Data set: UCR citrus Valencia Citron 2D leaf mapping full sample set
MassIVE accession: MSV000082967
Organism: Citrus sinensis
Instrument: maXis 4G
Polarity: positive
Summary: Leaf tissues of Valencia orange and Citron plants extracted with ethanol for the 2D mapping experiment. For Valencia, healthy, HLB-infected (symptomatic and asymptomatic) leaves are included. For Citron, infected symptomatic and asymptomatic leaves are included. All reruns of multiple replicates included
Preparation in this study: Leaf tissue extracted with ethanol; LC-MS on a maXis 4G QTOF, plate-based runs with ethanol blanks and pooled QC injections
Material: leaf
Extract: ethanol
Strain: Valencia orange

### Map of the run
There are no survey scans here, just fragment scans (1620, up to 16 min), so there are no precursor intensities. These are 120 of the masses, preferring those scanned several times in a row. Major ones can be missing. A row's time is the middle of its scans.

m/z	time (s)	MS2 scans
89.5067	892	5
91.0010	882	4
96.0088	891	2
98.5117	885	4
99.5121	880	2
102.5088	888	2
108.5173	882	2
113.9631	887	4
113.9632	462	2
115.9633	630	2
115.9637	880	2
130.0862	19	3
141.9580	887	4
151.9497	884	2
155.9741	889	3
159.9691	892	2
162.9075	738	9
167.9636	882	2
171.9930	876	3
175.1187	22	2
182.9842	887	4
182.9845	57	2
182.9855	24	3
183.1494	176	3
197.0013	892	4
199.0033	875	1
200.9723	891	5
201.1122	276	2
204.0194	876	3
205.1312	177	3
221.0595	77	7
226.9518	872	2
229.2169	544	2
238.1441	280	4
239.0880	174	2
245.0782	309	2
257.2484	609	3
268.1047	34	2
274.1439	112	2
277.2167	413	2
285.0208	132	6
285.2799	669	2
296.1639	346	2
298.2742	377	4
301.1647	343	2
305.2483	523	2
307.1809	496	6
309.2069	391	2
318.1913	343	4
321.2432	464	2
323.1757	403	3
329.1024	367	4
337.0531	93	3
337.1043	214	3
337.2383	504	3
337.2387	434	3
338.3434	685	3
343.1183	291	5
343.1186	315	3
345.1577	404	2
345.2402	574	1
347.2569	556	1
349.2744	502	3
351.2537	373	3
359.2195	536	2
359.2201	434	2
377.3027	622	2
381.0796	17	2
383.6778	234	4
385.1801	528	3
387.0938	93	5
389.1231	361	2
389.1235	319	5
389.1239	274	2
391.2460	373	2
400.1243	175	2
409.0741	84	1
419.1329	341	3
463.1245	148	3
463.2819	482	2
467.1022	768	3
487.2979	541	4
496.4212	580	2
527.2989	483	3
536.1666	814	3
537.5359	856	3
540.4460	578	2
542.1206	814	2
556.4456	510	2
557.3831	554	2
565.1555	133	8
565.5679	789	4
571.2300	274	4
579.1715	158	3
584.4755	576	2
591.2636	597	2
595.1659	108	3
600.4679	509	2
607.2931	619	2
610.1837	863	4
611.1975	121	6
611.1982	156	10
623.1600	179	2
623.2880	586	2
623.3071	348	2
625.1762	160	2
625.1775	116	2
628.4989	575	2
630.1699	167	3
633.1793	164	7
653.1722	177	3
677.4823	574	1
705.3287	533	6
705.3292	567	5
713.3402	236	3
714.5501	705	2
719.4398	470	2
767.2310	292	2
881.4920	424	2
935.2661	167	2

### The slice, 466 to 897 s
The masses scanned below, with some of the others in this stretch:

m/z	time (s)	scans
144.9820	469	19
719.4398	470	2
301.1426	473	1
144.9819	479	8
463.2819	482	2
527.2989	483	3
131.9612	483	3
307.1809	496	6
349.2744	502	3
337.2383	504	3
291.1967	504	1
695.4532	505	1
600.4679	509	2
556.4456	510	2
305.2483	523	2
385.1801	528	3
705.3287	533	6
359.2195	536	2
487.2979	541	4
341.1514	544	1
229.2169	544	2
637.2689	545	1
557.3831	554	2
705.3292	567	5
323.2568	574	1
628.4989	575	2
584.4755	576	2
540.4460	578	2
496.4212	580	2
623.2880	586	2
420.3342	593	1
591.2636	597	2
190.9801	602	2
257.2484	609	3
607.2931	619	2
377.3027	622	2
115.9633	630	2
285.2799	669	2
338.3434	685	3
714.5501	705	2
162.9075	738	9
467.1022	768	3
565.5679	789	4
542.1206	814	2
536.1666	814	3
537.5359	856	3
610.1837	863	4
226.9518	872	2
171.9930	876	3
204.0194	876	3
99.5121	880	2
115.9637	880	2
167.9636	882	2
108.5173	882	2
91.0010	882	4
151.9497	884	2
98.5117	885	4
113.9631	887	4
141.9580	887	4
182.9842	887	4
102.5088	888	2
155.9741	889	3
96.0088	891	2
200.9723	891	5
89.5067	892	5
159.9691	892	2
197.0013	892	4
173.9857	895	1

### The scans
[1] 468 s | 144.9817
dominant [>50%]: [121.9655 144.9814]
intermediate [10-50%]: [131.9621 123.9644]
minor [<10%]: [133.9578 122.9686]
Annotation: Reads as inorganic or metal-containing ion. (p = 0.80)

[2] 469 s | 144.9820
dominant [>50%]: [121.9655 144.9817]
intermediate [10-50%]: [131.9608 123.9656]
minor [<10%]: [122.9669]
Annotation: Reads as inorganic or metal-containing ion. (p = 0.80)

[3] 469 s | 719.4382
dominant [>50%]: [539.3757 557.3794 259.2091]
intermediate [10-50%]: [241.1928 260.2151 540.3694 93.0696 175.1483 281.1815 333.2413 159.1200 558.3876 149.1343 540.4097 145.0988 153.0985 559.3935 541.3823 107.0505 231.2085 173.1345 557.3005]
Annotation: Mass differences fit C6H12O6 to 539.3757.

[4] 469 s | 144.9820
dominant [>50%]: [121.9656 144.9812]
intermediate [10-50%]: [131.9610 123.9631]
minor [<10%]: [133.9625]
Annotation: Reads as inorganic or metal-containing ion. (p = 0.80)

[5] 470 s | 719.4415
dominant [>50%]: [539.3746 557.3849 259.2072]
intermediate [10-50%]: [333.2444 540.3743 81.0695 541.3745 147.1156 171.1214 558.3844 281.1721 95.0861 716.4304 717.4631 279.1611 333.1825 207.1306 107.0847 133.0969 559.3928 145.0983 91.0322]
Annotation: Mass differences fit C6H10O5 to 557.3849, C6H12O6 to 539.3746.

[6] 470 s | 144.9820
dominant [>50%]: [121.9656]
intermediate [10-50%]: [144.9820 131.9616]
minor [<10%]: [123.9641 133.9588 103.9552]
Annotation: Reads as inorganic or metal-containing ion. (p = 0.80)

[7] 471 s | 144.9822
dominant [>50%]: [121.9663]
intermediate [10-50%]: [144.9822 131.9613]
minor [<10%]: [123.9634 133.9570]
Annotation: Reads as inorganic or metal-containing ion. (p = 0.80)

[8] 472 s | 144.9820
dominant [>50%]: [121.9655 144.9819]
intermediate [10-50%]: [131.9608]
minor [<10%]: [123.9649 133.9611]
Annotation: Reads as inorganic or metal-containing ion. (p = 0.80)

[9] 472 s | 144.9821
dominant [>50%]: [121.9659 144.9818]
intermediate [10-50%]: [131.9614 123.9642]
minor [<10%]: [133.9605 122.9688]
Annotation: Reads as inorganic or metal-containing ion. (p = 0.80)

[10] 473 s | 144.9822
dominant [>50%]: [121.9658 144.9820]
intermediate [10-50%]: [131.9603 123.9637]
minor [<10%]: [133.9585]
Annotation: Reads as inorganic or metal-containing ion. (p = 0.80)

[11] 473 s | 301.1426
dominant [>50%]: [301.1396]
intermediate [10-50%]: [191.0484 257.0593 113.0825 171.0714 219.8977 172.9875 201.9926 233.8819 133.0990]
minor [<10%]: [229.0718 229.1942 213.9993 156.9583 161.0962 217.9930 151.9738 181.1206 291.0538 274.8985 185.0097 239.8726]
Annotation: Tentative composition C16H22NaO4+. This scan alone may not settle the call.

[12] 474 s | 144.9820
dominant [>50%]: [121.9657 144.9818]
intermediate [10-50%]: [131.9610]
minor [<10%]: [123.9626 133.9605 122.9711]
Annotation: Reads as inorganic or metal-containing ion. (p = 0.80)

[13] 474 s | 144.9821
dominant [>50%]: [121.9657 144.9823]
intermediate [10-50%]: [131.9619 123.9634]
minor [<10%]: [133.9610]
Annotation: Reads as inorganic or metal-containing ion. (p = 0.80)

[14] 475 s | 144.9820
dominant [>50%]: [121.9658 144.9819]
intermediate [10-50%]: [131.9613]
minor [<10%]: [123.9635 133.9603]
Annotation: Reads as inorganic or metal-containing ion. (p = 0.80)

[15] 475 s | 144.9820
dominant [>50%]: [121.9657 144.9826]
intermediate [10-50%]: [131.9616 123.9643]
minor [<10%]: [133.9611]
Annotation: Reads as inorganic or metal-containing ion. (p = 0.80)

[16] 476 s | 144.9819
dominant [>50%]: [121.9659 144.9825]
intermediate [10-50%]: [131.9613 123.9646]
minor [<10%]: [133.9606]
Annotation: Reads as inorganic or metal-containing ion. (p = 0.80)

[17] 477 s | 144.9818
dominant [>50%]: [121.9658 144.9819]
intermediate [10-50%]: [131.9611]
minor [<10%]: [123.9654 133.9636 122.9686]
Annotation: Reads as inorganic or metal-containing ion. (p = 0.80)

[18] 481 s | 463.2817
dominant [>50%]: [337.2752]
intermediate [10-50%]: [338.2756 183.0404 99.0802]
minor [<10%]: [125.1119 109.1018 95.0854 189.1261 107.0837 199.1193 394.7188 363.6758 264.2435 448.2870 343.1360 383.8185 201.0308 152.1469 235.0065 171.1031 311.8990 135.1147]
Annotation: Likely CCCCCC=CCC=CCCCCCCCC(=O)OCC(O)COP(=O)(O)OCC or a close isomer (C23H43O7P, [M+H]+). (p = 0.72).
Fragment ions: 95.0854 C7H11+; 99.0802 C6H11O+; 109.1018 C8H13+; 183.0404 C5H12O5P+; 189.1261 C13H17O+; 201.0308 C8H10O4P+; 337.2752 C21H37O3+

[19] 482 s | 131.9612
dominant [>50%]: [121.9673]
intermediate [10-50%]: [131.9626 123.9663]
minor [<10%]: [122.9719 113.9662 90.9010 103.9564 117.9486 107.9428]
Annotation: Reads as inorganic or metal-containing ion. This scan alone may not settle the call. (p = 0.63)

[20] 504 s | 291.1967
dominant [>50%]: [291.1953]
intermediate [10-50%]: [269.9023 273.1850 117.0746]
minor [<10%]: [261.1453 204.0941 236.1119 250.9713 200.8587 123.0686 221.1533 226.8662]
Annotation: The ion is C18H27O3+. Possibly formed in the source.

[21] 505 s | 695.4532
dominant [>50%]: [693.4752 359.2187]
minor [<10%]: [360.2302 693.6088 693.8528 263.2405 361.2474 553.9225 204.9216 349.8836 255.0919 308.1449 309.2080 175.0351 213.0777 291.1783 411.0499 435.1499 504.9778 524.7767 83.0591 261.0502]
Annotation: The ion is C40H64NaO8+. This ion alone may not settle the call.

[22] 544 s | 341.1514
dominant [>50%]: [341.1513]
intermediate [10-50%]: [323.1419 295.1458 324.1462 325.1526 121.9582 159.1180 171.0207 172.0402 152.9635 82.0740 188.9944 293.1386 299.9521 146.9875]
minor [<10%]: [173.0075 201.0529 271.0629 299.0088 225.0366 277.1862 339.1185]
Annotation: Mass differences fit H2O to 323.1419, CH2O2 to 295.1458.

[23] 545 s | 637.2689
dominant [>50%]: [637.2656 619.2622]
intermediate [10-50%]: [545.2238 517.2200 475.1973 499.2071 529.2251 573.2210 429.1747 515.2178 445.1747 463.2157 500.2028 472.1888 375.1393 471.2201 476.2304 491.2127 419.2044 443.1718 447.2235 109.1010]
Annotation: Mass differences fit C6H10O4 to 491.2127.

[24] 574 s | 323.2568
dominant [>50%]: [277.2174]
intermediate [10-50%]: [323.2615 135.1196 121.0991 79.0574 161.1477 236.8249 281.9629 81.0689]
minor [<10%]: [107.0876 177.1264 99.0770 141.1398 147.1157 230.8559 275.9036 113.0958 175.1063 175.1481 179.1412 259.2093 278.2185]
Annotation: Likely formula C20H34O3 ([M+H]+, ion C20H35O3+). (p = 0.81).
Fragment ions: 81.0689 C6H9+; 113.0958 C7H13O+; 147.1157 C11H15+; 175.1481 C13H19+; 177.1264 C12H17O+; 179.1412 C12H19O+; 277.2174 C18H29O2+

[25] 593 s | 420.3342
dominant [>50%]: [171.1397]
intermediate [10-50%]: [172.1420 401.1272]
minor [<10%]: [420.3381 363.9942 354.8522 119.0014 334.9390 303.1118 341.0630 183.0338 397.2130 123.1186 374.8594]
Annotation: Tentative composition C22H46NO6+. This ion alone may not settle the call. Some main peaks are unassigned, so the spectrum may be mixed.

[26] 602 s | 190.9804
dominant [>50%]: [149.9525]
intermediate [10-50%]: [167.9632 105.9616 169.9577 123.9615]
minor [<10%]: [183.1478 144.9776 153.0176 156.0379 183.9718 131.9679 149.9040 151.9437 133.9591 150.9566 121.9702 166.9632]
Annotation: Reads as inorganic or metal-containing ion. (p = 0.80)

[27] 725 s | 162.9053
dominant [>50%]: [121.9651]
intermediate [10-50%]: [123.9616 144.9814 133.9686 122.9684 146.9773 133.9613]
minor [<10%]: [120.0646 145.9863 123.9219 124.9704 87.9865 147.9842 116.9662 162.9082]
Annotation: Reads as inorganic or metal-containing ion. (p = 0.80)

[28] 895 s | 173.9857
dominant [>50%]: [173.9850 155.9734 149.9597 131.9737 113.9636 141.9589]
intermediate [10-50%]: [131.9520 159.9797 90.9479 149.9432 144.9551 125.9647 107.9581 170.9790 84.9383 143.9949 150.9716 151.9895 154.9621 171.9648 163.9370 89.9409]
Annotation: Reads as inorganic or metal-containing ion. This scan alone may not settle the call. (p = 0.77)

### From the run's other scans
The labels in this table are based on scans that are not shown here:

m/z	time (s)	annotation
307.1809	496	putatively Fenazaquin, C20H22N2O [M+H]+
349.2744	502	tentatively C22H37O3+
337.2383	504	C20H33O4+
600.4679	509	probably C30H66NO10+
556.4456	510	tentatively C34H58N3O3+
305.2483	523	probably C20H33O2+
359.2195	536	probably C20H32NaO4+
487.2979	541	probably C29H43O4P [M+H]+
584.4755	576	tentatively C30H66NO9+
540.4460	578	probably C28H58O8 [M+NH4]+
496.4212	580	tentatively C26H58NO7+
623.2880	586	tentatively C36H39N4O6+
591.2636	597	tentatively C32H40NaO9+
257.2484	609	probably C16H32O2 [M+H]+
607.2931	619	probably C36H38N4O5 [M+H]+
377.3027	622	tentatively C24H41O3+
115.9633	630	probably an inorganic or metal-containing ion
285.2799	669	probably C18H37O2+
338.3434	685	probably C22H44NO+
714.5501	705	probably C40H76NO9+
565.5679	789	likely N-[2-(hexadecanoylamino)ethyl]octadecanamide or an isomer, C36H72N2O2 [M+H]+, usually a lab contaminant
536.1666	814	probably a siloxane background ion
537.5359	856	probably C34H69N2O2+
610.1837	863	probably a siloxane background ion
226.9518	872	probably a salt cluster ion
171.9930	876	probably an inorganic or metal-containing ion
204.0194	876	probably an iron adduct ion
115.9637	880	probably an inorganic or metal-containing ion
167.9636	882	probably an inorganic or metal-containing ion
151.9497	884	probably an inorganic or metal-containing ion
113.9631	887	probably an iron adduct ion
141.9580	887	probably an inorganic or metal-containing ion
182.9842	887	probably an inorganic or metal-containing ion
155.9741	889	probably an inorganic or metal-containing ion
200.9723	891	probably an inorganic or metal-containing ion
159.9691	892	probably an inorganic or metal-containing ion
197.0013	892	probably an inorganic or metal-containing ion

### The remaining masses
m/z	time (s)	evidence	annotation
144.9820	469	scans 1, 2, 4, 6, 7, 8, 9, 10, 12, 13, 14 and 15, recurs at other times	probably an inorganic or metal-containing ion (perhaps background, or a peak's tail)
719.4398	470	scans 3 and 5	unknown
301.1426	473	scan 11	tentatively C16H22NaO4+
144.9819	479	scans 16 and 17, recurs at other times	probably an inorganic or metal-containing ion (perhaps background, or a peak's tail)
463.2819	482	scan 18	likely CCCCCC=CCC=CCCCCCCCC(=O)OCC(O)COP(=O)(O)OCC or an isomer, C23H43O7P [M+H]+
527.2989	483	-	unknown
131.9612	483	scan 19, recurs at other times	probably an inorganic or metal-containing ion (perhaps background, or a peak's tail)
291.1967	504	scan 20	probably C18H27O3+
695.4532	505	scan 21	probably C40H64NaO8+
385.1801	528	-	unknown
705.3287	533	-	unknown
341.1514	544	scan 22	unknown
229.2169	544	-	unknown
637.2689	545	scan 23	unknown
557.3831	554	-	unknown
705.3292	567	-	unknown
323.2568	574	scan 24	probably C20H34O3 [M+H]+
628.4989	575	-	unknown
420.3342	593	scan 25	tentatively C22H46NO6+ (the spectrum may be mixed)
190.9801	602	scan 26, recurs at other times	probably an inorganic or metal-containing ion (perhaps background, or a peak's tail)
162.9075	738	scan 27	probably an inorganic or metal-containing ion
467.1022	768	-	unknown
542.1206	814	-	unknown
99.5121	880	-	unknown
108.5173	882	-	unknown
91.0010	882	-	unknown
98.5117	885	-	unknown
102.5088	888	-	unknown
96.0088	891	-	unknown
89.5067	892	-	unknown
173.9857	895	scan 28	probably an inorganic or metal-containing ion